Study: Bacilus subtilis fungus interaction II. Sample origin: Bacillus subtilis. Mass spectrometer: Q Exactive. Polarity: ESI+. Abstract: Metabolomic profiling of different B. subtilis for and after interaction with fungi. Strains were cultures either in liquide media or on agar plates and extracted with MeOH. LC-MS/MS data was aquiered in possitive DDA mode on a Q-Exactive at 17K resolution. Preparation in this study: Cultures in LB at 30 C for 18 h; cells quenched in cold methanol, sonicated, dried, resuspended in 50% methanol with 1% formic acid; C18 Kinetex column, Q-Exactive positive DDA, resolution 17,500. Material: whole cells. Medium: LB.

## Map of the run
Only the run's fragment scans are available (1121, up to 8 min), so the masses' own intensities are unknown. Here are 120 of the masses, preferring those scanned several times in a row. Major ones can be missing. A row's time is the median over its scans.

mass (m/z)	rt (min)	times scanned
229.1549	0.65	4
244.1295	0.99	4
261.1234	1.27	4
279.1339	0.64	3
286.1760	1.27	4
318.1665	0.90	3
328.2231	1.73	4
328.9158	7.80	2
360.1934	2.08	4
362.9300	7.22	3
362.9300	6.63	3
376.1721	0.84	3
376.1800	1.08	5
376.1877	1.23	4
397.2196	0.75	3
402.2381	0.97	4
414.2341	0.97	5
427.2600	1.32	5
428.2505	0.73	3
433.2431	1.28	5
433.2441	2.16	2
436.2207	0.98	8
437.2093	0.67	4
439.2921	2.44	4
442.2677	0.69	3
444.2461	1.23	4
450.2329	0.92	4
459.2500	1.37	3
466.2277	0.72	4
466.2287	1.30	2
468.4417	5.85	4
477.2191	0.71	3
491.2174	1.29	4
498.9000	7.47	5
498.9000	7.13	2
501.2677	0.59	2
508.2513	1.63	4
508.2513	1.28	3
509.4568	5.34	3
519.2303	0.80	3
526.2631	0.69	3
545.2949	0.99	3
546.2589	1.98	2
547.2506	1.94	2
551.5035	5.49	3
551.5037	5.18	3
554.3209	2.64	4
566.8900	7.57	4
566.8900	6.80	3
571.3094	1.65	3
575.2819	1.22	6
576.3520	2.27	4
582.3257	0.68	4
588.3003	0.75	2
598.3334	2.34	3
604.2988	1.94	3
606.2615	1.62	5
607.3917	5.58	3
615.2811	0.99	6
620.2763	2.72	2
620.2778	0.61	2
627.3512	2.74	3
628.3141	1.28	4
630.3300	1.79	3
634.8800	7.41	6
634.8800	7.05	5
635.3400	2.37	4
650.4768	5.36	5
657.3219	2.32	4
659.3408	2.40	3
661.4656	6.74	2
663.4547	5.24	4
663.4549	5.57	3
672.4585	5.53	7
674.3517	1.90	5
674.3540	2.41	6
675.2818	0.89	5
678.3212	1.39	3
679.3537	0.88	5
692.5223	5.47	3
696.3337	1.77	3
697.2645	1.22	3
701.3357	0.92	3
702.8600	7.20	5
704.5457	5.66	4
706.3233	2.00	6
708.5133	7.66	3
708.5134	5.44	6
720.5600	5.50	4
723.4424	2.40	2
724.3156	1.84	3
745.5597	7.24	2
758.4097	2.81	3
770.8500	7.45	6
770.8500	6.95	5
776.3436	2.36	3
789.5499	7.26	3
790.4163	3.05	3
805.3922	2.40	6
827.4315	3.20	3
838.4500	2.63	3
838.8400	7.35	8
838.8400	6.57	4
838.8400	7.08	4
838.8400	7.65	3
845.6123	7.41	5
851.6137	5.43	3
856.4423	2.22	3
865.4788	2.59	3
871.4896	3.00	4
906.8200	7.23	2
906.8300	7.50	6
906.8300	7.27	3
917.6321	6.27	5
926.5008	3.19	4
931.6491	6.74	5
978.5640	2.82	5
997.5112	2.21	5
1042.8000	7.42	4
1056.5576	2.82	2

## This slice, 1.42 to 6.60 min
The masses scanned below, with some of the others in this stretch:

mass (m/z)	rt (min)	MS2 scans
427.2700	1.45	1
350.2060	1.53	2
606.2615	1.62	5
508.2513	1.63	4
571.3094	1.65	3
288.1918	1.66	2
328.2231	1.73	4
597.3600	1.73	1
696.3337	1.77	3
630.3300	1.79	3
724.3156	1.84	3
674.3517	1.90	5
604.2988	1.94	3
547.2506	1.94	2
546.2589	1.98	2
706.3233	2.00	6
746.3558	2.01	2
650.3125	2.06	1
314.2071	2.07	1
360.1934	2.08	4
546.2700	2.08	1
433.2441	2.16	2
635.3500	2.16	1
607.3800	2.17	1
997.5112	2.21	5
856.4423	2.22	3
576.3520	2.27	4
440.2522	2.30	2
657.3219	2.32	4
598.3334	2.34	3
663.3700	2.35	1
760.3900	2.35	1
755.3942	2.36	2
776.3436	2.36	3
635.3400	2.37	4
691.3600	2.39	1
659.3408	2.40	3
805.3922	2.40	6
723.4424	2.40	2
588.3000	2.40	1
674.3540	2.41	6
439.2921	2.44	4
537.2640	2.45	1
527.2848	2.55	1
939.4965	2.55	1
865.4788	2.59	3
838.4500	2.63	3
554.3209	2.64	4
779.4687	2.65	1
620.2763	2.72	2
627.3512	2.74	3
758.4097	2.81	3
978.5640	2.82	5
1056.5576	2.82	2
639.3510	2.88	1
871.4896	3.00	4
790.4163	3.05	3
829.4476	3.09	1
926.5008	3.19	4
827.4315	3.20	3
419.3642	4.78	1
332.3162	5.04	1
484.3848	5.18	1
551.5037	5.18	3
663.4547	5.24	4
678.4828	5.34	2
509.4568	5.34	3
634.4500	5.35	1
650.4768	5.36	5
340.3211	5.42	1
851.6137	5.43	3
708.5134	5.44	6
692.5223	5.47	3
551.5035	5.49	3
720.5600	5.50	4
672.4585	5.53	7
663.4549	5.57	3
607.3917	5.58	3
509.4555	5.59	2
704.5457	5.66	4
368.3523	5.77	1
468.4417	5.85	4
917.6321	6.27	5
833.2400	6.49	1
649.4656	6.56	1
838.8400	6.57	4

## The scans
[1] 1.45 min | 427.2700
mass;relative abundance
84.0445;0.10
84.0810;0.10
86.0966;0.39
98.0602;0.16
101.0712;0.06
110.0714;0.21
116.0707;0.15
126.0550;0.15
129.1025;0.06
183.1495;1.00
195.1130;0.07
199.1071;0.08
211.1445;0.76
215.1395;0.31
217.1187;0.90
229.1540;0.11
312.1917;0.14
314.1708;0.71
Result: Fragments with one fitting formula: 129.1025 C6H13N2O+, 126.0550 C6H8NO2+, 116.0707 C5H10NO2+, 110.0714 C5H8N3+, 101.0712 C4H9N2O+, 98.0602 C5H8NO+, 86.0966 C5H12N+, 84.0810 C5H10N+, 84.0445 C4H6NO+. Commonly read as 110.0714 (histidine immonium), 86.0966 (leucine or isoleucine immonium), though other structures fit.

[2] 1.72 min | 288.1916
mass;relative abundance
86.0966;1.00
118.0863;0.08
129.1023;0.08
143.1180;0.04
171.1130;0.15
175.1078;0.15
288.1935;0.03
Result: Tentatively Ile-Gly-Val, CCC(C)C(N)C(=O)NCC(=O)NC(C(=O)O)C(C)C or a related isomer (C13H25N3O4, [M+H]+). Class: Polypeptides.
Peak formulas, by exact mass: 86.0966 C5H12N+ | 118.0863 C5H12NO2+ | 129.1023 C6H13N2O+ | 143.1180 C7H15N2O+ | 171.1130 C8H15N2O2+ | 175.1078 C7H15N2O3+ | 288.1935 C13H26N3O4+ (precursor)

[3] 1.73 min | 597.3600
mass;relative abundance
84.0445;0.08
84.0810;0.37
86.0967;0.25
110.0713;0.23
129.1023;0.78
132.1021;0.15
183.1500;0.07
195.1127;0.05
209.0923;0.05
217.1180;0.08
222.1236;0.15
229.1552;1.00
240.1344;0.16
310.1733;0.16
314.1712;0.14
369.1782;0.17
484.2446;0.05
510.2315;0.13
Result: Appears at about the same time as scan 2, and the two masses fit one molecule, C13H25N3O4, as [M+H]+ there and [2M+Na]+ here. Tentatively Ile-Gly-Val, CCC(C)C(N)C(=O)NCC(=O)NC(C(=O)O)C(C)C or a related isomer (C13H25N3O4, [2M+Na]+). Class: Polypeptides. This ion alone may not settle the call.
Peak formulas, by exact mass: 84.0445 C4H6NO+ | 84.0810 C5H10N+ | 86.0967 C5H12N+ | 110.0713 C5H8N3+ | 129.1023 C6H13N2O+ | 132.1021 C6H14NO2+ | 183.1500 C10H19N2O+ | 195.1127 C10H15N2O2+ | 209.0923 C10H13N2O3+ | 222.1236 C11H16N3O2+ | 229.1552 C11H21N2O3+ | 240.1344 C11H18N3O3+ | 314.1712 C14H24N3O5+ | 369.1782 C16H25N4O6+

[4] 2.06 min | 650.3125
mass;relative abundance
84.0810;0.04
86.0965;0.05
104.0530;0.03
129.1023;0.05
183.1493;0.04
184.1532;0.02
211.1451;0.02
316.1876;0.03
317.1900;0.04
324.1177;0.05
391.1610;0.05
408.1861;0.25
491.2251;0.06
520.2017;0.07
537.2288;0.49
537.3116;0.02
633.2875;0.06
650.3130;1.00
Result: Likely formula C27H45N7O10 ([M+Na]+, ion C27H45N7NaO10+).
Peak formulas, by exact mass: 84.0810 C5H10N+ | 86.0965 C5H12N+ | 129.1023 C6H13N2O+ | 183.1493 C10H19N2O+ | 520.2017 C21H31N5NaO9+ | 633.2875 C27H42N6NaO10+ loss of NH3 | 650.3130 C27H45N7NaO10+ (precursor)

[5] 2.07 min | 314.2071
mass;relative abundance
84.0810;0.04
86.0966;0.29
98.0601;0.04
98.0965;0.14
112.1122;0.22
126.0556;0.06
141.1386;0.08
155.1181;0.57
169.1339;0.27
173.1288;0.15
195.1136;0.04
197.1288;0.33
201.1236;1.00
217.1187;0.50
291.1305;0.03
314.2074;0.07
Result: The ion is C15H28N3O4+. Class: Carboxylic acids and derivatives.
Peak formulas, by exact mass: 86.0966 C5H12N+ | 98.0601 C5H8NO+ | 98.0965 C6H12N+ | 112.1122 C7H14N+ | 126.0556 C6H8NO2+ | 141.1386 C8H17N2+ | 155.1181 C8H15N2O+ | 169.1339 C9H17N2O+ | 173.1288 C8H17N2O2+ | 197.1288 C10H17N2O2+ | 201.1236 C9H17N2O3+ | 217.1187 C9H17N2O4+ loss of C6H11N | 314.2074 C15H28N3O4+ (precursor)

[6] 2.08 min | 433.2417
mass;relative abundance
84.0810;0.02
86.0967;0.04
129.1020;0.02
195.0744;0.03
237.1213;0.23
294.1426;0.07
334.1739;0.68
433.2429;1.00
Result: Likely formula C20H34N4O5 ([M+Na]+, ion C20H34N4NaO5+).
Peak formulas, by exact mass: 86.0967 C5H12N+ | 237.1213 C10H18N2NaO3+ | 294.1426 C12H21N3NaO4+ | 334.1739 C15H25N3NaO4+ loss of C5H9NO | 433.2429 C20H34N4NaO5+ (precursor)

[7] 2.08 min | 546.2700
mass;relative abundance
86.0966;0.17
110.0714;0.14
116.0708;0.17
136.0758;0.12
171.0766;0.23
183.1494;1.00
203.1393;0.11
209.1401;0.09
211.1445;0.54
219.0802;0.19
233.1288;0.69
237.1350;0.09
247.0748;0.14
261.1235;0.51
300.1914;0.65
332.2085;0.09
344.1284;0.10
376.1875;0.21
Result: Fragments with one fitting formula: 171.0766 C7H11N2O3+, 136.0758 C8H10NO+, 116.0708 C5H10NO2+, 110.0714 C5H8N3+, 86.0966 C5H12N+. Commonly read as 86.0966 (leucine or isoleucine immonium), though other structures fit.

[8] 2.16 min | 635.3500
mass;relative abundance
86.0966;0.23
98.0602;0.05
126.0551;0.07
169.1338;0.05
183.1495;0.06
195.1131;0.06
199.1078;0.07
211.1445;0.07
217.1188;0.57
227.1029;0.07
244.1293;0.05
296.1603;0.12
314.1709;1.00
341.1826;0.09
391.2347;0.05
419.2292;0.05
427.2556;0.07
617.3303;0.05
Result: Fragments with one fitting formula: 126.0551 C6H8NO2+, 86.0966 C5H12N+. Commonly read as 86.0966 (leucine or isoleucine immonium), though other structures fit.

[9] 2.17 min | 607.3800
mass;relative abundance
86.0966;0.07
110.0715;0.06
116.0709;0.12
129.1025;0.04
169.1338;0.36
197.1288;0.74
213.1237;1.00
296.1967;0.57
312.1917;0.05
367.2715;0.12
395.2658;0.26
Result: Tentatively CC(C)C(NC(=O)C1CCCN1)C(=O)NC(C(=O)NC(C(=O)N1CCCC1C(=O)N1CCCC1C(=O)O)C(C)C)C(C)C or a related isomer (C30H50N6O7, [M+H]+). Class: Polypeptides.
Peak formulas, by exact mass: 86.0966 C5H12N+ | 110.0715 C5H8N3+ | 116.0709 C5H10NO2+ | 129.1025 C6H13N2O+ | 169.1338 C9H17N2O+ | 197.1288 C10H17N2O2+ | 213.1237 C10H17N2O3+ | 296.1967 C15H26N3O3+ | 312.1917 C15H26N3O4+ | 367.2715 C19H35N4O3+ | 395.2658 C20H35N4O4+

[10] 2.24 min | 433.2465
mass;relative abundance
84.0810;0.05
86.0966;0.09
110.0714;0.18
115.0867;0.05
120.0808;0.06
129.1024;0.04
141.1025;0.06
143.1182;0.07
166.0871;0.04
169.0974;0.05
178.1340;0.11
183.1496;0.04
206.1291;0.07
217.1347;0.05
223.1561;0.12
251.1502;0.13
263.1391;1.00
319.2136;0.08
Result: Likely formula C22H32N4O5 ([M+H]+, ion C22H33N4O5+). Class: Polypeptides.
Possible structures for C22H32N4O5 [M+H]+ (probability): CC(N)C(=O)NC(C(=O)N1CCCC1C(=O)NC(Cc1ccccc1)C(=O)O)C(C)C 24% | CC(NC(=O)C(N)C(C)C)C(=O)N1CCCC1C(=O)NC(Cc1ccccc1)C(=O)O (in silico) 11% | something else 65%
Peak formulas, by exact mass: 84.0810 C5H10N+ | 86.0966 C5H12N+ | 110.0714 C5H8N3+ | 115.0867 C5H11N2O+ | 120.0808 C8H10N+ | 141.1025 C7H13N2O+ | 143.1182 C7H15N2O+ | 169.0974 C8H13N2O2+ | 178.1340 C10H16N3+ | 183.1496 C10H19N2O+ | 206.1291 C11H16N3O+ | 217.1347 C13H17N2O+ | 223.1561 C11H19N4O+ | 251.1502 C12H19N4O2+ | 263.1391 C14H19N2O3+ | 319.2136 C17H27N4O2+

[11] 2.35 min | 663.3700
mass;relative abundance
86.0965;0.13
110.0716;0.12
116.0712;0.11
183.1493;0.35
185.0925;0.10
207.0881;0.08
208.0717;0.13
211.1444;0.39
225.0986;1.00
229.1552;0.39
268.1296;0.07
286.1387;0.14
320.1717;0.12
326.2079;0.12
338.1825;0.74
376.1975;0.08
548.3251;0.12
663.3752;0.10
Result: Fragments with one fitting formula: 116.0712 C5H10NO2+, 110.0716 C5H8N3+, 86.0965 C5H12N+.

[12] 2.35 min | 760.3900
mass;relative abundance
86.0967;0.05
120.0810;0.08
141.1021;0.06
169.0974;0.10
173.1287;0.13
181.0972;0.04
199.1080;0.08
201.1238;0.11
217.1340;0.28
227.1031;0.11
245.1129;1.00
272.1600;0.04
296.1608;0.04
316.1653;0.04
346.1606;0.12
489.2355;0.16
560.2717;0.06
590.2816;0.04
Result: Likely formula C36H53N7O11 ([M+H]+, ion C36H54N7O11+). Class: Polypeptides.
Peak formulas, by exact mass: 86.0967 C5H12N+ | 120.0810 C8H10N+ | 141.1021 C7H13N2O+ | 169.0974 C8H13N2O2+ | 173.1287 C8H17N2O2+ | 199.1080 C9H15N2O3+ | 201.1238 C9H17N2O3+ | 217.1340 C13H17N2O+ | 227.1031 C10H15N2O4+ | 245.1129 C10H17N2O5+ | 316.1653 C17H22N3O3+ | 560.2717 C27H38N5O8+

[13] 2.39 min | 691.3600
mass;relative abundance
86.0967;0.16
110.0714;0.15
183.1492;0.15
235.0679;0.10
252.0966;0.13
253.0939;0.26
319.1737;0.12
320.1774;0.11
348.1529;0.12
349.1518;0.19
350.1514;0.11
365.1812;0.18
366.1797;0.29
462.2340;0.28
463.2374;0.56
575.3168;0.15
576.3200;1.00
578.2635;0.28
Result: Fragments with one fitting formula: 110.0714 C5H8N3+, 86.0967 C5H12N+. Commonly read as 86.0967 (leucine or isoleucine immonium), though other structures fit.

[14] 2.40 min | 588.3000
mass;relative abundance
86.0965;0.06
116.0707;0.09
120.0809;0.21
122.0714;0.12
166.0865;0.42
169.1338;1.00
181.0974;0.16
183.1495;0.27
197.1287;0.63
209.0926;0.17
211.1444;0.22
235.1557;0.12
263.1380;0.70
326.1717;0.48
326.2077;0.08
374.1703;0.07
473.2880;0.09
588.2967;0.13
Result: Likely formula C29H41N5O8 ([M+H]+, ion C29H42N5O8+). Class: Polypeptides.
Possible structures for C29H41N5O8 [M+H]+ (probability): CC(C)C(NC(=O)C1CCCN1)C(=O)NC(CCC(=O)O)C(=O)N1CCCC1C(=O)NC(Cc1ccccc1)C(=O)O 49% | something else 51%
Peak formulas, by exact mass: 86.0965 C5H12N+ | 116.0707 C5H10NO2+ | 120.0809 C8H10N+ | 122.0714 C6H8N3+ | 166.0865 C9H12NO2+ | 169.1338 C9H17N2O+ | 181.0974 C9H13N2O2+ | 183.1495 C10H19N2O+ | 197.1287 C10H17N2O2+ | 209.0926 C10H13N2O3+ | 211.1444 C11H19N2O2+ | 235.1557 C12H19N4O+ | 263.1380 C12H17N5O2+• | 326.1717 C15H24N3O5+ | 326.2077 C16H28N3O4+ | 374.1703 C19H24N3O5+ | 588.2967 C29H42N5O8+ (precursor)

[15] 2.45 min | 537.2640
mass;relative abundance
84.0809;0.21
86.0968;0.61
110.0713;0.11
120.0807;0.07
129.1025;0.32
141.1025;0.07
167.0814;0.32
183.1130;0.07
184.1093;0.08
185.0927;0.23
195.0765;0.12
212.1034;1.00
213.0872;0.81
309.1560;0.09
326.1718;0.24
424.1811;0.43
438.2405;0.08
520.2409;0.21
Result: Fragments with one fitting formula: 141.1025 C7H13N2O+, 129.1025 C6H13N2O+, 120.0807 C8H10N+, 110.0713 C5H8N3+, 86.0968 C5H12N+, 84.0809 C5H10N+. Commonly read as 86.0968 (leucine or isoleucine immonium), 84.0809 (lysine or pipecolate immonium), though other structures fit.

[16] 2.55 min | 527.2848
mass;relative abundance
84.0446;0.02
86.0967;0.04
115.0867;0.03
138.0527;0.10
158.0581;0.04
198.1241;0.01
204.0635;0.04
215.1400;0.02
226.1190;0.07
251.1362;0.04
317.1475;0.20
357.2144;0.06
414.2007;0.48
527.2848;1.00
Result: Likely formula C26H40N4O6 ([M+Na]+, ion C26H40N4NaO6+).
Possible structures for C26H40N4O6 [M+Na]+ (probability): CCC(C)C(NC(=O)C1CCCN1C(=O)C(NC(=O)C(N)Cc1ccc(O)cc1)C(C)CC)C(=O)O 12% | CCC(C)C(NC(=O)C1CCCN1C(=O)C(CC(C)C)NC(=O)C(N)Cc1ccc(O)cc1)C(=O)O (in silico) 3% | something else 85%
Peak formulas, by exact mass: 86.0967 C5H12N+ | 115.0867 C5H11N2O+ | 138.0527 C5H9NNaO2+ | 158.0581 C8H9NNaO+ | 204.0635 C9H11NNaO3+ | 226.1190 C10H16N3O3+ | 317.1475 C15H22N2NaO4+ | 414.2007 C20H29N3NaO5+ | 527.2848 C26H40N4NaO6+ (precursor)

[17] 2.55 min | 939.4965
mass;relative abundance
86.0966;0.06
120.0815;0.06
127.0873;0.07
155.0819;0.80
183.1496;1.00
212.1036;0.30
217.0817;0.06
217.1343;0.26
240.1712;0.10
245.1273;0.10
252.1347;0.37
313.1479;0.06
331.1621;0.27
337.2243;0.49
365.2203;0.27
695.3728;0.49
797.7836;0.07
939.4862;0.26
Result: Likely formula C45H66N10O12 ([M+H]+, ion C45H67N10O12+).
Peak formulas, by exact mass: 86.0966 C5H12N+ | 120.0815 C8H10N+ | 127.0873 C6H11N2O+ | 155.0819 C7H11N2O2+ | 183.1496 C10H19N2O+ | 212.1036 C9H14N3O3+ | 217.0817 C8H13N2O5+ | 217.1343 C13H17N2O+ | 240.1712 C12H22N3O2+ | 245.1273 C12H15N5O+• | 252.1347 C12H18N3O3+ | 337.2243 C17H29N4O3+ | 365.2203 C19H25N8+ | 939.4862 C45H67N10O12+ (precursor)

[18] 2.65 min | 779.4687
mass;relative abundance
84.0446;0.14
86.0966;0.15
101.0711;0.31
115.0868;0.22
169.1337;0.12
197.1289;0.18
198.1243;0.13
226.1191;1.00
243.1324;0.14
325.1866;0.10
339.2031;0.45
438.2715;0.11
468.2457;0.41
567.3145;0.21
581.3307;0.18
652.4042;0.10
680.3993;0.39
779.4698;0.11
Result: Likely formula C37H62N8O10 ([M+H]+, ion C37H63N8O10+). Class: Carboxylic acids and derivatives.
Peak formulas, by exact mass: 84.0446 C4H6NO+ | 86.0966 C5H12N+ | 101.0711 C4H9N2O+ | 115.0868 C5H11N2O+ | 169.1337 C9H17N2O+ | 197.1289 C10H17N2O2+ | 198.1243 C9H16N3O2+ | 226.1191 C10H16N3O3+ | 468.2457 C21H34N5O7+ | 567.3145 C26H43N6O8+ | 680.3993 C32H54N7O9+ loss of C5H9NO | 779.4698 C37H63N8O10+ (precursor)

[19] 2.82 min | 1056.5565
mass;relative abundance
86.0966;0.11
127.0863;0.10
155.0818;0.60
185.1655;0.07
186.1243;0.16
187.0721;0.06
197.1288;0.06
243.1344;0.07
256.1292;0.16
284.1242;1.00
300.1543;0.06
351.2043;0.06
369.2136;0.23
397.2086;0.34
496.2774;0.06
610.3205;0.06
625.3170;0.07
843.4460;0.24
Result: Fragments with one fitting formula: 155.0818 C7H11N2O2+, 86.0966 C5H12N+.

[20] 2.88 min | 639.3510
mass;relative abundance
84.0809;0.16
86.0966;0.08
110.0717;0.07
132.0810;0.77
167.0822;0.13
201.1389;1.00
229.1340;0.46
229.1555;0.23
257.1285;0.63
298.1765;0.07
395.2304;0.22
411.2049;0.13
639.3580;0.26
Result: Likely formula C33H46N6O7 ([M+H]+, ion C33H47N6O7+).
Peak formulas, by exact mass: 84.0809 C5H10N+ | 86.0966 C5H12N+ | 110.0717 C5H8N3+ | 132.0810 C9H10N+ | 167.0822 C8H11N2O2+ | 201.1389 C13H17N2+ | 229.1340 C14H17N2O+ | 229.1555 C11H21N2O3+ | 257.1285 C15H17N2O2+ | 298.1765 C14H24N3O4+ | 395.2304 C19H31N4O5+ | 639.3580 C33H47N6O7+ (precursor)

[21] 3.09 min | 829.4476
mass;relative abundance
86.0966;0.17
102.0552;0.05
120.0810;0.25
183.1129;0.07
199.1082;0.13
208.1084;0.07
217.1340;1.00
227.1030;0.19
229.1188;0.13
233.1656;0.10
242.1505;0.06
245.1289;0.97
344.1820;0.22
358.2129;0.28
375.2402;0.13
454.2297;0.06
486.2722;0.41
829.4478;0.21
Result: Likely formula C40H60N8O11 ([M+H]+, ion C40H61N8O11+). Class: Polypeptides.
Peak formulas, by exact mass: 86.0966 C5H12N+ | 102.0552 C4H8NO2+ | 120.0810 C8H10N+ | 183.1129 C9H15N2O2+ | 199.1082 C9H15N2O3+ | 208.1084 C10H14N3O2+ | 217.1340 C13H17N2O+ | 227.1030 C10H15N2O4+ | 229.1188 C10H17N2O4+ | 233.1656 C14H21N2O+ | 242.1505 C11H20N3O3+ | 245.1289 C14H17N2O2+ | 358.2129 C20H28N3O3+ | 375.2402 C20H31N4O3+ | 829.4478 C40H61N8O11+ (precursor)

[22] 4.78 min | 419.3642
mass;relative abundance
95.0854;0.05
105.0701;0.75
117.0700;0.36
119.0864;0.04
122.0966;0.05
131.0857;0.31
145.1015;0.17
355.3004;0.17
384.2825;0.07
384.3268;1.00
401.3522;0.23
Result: Likely formula C26H46N2O2 ([M+H]+, ion C26H47N2O2+).
Peak formulas, by exact mass: 95.0854 C7H11+ | 105.0701 C8H9+ | 117.0700 C9H9+ | 119.0864 C9H11+ | 122.0966 C8H12N+ | 131.0857 C10H11+ | 145.1015 C11H13+ | 355.3004 C25H39O+ | 384.3268 C26H42NO+ loss of H2O + NH3 | 401.3522 C26H45N2O+ loss of H2O

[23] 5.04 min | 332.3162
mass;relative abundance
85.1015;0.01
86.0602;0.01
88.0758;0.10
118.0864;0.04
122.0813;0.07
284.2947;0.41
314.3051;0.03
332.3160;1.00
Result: Likely formula C19H41NO3 ([M+H]+, ion C19H42NO3+).
Possible structures for C19H41NO3 [M+H]+ (probability): CCCCCCCCCCCCCCC[N+]([O-])(CCO)CCO (in silico) 20% | something else 80%
Peak formulas, by exact mass: 88.0758 C4H10NO+ | 118.0864 C5H12NO2+ | 122.0813 C4H12NO3+ | 284.2947 C18H38NO+ loss of CH4O2 | 314.3051 C19H40NO2+ loss of H2O | 332.3160 C19H42NO3+ (precursor)

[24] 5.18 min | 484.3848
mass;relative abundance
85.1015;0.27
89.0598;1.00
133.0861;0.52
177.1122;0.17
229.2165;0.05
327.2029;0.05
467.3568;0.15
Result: Tentatively CCCCCCCCCCOCCOCCOCCOCCOCCOCCOCCO or a related isomer (C24H50O8, [M+NH4]+). Class: Organooxygen compounds.
Peak formulas, by exact mass: 85.1015 C6H13+ | 89.0598 C4H9O2+ | 133.0861 C6H13O3+ | 177.1122 C8H17O4+ | 229.2165 C14H29O2+ | 327.2029 C14H31O8+ | 467.3568 C24H51O8+ loss of NH3

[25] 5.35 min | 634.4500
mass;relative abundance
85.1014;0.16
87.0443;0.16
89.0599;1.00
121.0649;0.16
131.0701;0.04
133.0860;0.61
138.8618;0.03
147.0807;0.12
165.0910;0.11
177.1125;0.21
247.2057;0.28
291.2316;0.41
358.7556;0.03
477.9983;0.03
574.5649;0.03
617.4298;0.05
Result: Formula C33H60O10, ion [M+NH4]+. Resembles Nonoxynol-9 (CCCCCCCCCc1ccc(OCCOCCOCCOCCOCCOCCOCCOCCOCCO)cc1) but not peak for peak; possibly an isomer. Class: Benzenoids / Phenol ethers.
Peak formulas, by exact mass: 85.1014 C6H13+ | 87.0443 C4H7O2+ | 89.0599 C4H9O2+ | 121.0649 C8H9O+ | 131.0701 C6H11O3+ | 133.0860 C6H13O3+ | 147.0807 C10H11O+ | 165.0910 C10H13O2+ | 177.1125 C8H17O4+ | 247.2057 C17H27O+ | 291.2316 C19H31O2+

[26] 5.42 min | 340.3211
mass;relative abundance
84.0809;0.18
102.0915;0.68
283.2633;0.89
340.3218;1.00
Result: The ion is C21H42NO2+. May be an in-source fragment.
Peak formulas, by exact mass: 84.0809 C5H10N+ | 102.0915 C5H12NO+ | 283.2633 C18H35O2+ loss of C3H7N | 340.3218 C21H42NO2+ (precursor)

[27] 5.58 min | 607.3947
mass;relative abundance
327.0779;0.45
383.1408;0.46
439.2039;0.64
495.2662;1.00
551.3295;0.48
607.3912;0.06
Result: Likely formula C38H55O4P ([M+H]+, ion C38H56O4P+). Class: Organic phosphoric acids and derivatives.
Possible structures for C38H55O4P [M+H]+ (probability): CC(C)(C)c1ccc(OP(=O)(Oc2ccc(C(C)(C)C)cc2C(C)(C)C)Oc2ccc(C(C)(C)C)cc2C(C)(C)C)cc1 (in silico) 15% | (2-tert-butylphenyl) bis(2,4-ditert-butylphenyl) phosphate, CC(C)(C)c1ccc(OP(=O)(Oc2ccccc2C(C)(C)C)Oc2ccc(C(C)(C)C)cc2C(C)(C)C)c(C(C)(C)C)c1 14% | something else 71%
Peak formulas, by exact mass: 327.0779 C18H16O4P+ | 383.1408 C22H24O4P+ | 439.2039 C26H32O4P+ | 495.2662 C30H40O4P+ | 551.3295 C34H48O4P+ loss of C4H8 | 607.3912 C38H56O4P+ (precursor)

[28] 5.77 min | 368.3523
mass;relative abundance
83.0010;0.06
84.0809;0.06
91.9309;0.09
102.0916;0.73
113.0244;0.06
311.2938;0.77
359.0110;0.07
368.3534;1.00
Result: Best ion formula, uncertain: C23H46NO2+.
Peak formulas, by exact mass: 84.0809 C5H10N+ | 102.0916 C5H12NO+ | 311.2938 C20H39O2+ loss of C3H7N | 368.3534 C23H46NO2+ (precursor)

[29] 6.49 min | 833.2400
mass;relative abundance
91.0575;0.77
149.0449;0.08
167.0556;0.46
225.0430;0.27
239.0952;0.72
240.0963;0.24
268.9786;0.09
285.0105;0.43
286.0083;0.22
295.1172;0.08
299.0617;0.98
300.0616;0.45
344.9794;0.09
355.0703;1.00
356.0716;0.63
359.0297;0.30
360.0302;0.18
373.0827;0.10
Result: Likely siloxane background ion.

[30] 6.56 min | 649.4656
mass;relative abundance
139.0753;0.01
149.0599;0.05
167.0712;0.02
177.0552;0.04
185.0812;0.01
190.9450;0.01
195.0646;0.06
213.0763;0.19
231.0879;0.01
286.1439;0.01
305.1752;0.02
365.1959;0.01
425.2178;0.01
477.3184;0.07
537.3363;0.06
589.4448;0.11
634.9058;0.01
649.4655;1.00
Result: Likely formula C36H66O8 ([M+Na]+, ion C36H66NaO8+). Class: Carboxylic acids and derivatives.
Peak formulas, by exact mass: 139.0753 C8H11O2+ | 149.0599 C9H9O2+ | 167.0712 C9H11O3+ | 177.0552 C10H9O3+ | 185.0812 C9H13O4+ | 195.0646 C10H11O4+ | 213.0763 C10H13O5+ | 305.1752 C18H25O4+ | 477.3184 C26H46NaO6+ | 589.4448 C34H62NaO6+ loss of C2H4O2 | 649.4655 C36H66NaO8+ (precursor)

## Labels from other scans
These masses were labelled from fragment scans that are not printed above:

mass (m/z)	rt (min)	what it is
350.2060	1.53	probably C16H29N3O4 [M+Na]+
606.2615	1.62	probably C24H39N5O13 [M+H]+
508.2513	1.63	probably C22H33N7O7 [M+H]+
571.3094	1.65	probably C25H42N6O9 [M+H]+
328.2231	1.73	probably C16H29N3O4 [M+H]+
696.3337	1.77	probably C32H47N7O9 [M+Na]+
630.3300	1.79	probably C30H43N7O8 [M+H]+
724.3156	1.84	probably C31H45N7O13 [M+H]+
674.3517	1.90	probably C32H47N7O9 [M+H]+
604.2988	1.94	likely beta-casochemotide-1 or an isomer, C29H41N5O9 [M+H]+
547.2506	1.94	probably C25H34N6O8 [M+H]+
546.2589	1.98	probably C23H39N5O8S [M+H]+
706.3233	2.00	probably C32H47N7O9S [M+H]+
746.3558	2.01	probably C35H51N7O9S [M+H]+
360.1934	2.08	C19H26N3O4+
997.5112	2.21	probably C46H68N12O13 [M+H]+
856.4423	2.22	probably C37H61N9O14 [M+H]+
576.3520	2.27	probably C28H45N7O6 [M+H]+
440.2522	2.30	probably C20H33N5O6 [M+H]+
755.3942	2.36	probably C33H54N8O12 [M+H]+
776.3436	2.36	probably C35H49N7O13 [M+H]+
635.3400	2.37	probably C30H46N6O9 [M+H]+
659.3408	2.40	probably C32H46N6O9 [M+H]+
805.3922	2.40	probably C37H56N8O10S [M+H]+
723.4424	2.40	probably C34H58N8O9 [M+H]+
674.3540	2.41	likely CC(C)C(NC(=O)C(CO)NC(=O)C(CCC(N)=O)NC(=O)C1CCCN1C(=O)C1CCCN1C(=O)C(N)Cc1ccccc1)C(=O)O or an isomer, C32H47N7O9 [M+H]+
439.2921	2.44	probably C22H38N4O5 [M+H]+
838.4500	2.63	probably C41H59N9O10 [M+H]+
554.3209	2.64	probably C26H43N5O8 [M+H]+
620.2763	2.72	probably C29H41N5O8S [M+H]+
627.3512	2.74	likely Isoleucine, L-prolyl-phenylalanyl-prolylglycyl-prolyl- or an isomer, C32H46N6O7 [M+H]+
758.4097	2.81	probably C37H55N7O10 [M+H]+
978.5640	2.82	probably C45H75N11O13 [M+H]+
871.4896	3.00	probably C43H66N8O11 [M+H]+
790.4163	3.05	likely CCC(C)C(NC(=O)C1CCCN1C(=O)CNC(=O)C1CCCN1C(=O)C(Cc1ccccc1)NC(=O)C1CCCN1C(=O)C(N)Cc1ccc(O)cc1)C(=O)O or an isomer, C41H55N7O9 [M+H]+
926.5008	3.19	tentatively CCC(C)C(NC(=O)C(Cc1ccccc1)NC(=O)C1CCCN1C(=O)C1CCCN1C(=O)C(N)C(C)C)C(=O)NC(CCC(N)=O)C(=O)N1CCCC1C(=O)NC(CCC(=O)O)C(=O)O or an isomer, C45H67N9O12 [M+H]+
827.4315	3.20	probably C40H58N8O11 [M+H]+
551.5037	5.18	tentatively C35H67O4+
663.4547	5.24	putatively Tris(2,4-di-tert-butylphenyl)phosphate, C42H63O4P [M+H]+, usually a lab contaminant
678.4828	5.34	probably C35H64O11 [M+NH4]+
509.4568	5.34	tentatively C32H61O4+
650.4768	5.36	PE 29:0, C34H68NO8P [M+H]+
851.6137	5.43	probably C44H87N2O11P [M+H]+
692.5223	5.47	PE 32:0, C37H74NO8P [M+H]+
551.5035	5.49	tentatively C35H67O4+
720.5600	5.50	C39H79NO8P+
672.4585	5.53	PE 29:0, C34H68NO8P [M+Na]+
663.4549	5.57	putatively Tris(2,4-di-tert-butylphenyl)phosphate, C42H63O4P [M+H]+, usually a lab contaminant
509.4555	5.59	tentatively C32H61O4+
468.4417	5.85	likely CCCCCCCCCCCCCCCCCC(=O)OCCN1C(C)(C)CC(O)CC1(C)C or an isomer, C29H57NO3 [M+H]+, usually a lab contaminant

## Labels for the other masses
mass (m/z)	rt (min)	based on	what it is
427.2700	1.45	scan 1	no label
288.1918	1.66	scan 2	tentatively Ile-Gly-Val or an isomer, C13H25N3O4 [M+H]+
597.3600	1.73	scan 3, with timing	probably [2M+Na]+ of the molecule that gives 288.1918 (tentatively Ile-Gly-Val or an isomer)
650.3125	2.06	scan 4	probably C27H45N7O10 [M+Na]+
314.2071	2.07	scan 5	C15H28N3O4+
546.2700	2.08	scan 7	no label
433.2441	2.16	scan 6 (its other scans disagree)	probably C20H34N4O5 [M+Na]+
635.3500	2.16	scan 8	no label
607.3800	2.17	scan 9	tentatively CC(C)C(NC(=O)C1CCCN1)C(=O)NC(C(=O)NC(C(=O)N1CCCC1C(=O)N1CCCC1C(=O)O)C(C)C)C(C)C or an isomer, C30H50N6O7 [M+H]+
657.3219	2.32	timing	probably [M+Na]+ of the molecule that gives 635.3400 (C30H46N6O9)
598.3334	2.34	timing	probably [M+Na]+ of the molecule that gives 576.3520 (C28H45N7O6)
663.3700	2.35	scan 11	no label
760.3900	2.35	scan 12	probably C36H53N7O11 [M+H]+
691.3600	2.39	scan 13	no label
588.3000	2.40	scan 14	probably C29H41N5O8 [M+H]+
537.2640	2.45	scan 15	no label
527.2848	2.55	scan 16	probably C26H40N4O6 [M+Na]+
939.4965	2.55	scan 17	probably C45H66N10O12 [M+H]+
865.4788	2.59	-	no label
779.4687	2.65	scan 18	probably C37H62N8O10 [M+H]+
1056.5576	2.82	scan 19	no label
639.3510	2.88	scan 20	probably C33H46N6O7 [M+H]+
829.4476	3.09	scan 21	probably C40H60N8O11 [M+H]+
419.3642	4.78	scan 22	probably C26H46N2O2 [M+H]+
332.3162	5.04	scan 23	probably C19H41NO3 [M+H]+
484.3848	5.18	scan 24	tentatively CCCCCCCCCCOCCOCCOCCOCCOCCOCCOCCO or an isomer, C24H50O8 [M+NH4]+, usually a lab contaminant
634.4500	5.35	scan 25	tentatively Nonoxynol-9 or an isomer, C33H60O10 [M+NH4]+, usually a lab contaminant
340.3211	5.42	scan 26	C21H42NO2+
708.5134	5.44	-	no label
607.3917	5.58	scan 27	probably C38H55O4P [M+H]+
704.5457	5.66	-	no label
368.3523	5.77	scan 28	tentatively C23H46NO2+
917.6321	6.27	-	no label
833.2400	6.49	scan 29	probably a siloxane background ion
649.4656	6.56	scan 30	probably C36H66O8 [M+Na]+
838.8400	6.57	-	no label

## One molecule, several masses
- At 1.66 min, 2 masses probably come from one molecule, tentatively Ile-Gly-Val or an isomer (C13H25N3O4): 288.1918 [M+H]+ and 597.3600 [2M+Na]+.
- At 2.27 min, 2 masses probably come from one molecule, C28H45N7O6: 576.3520 [M+H]+ and 598.3334 [M+Na]+.
- At 2.37 min, 2 masses probably come from one molecule, C30H46N6O9: 635.3400 [M+H]+ and 657.3219 [M+Na]+.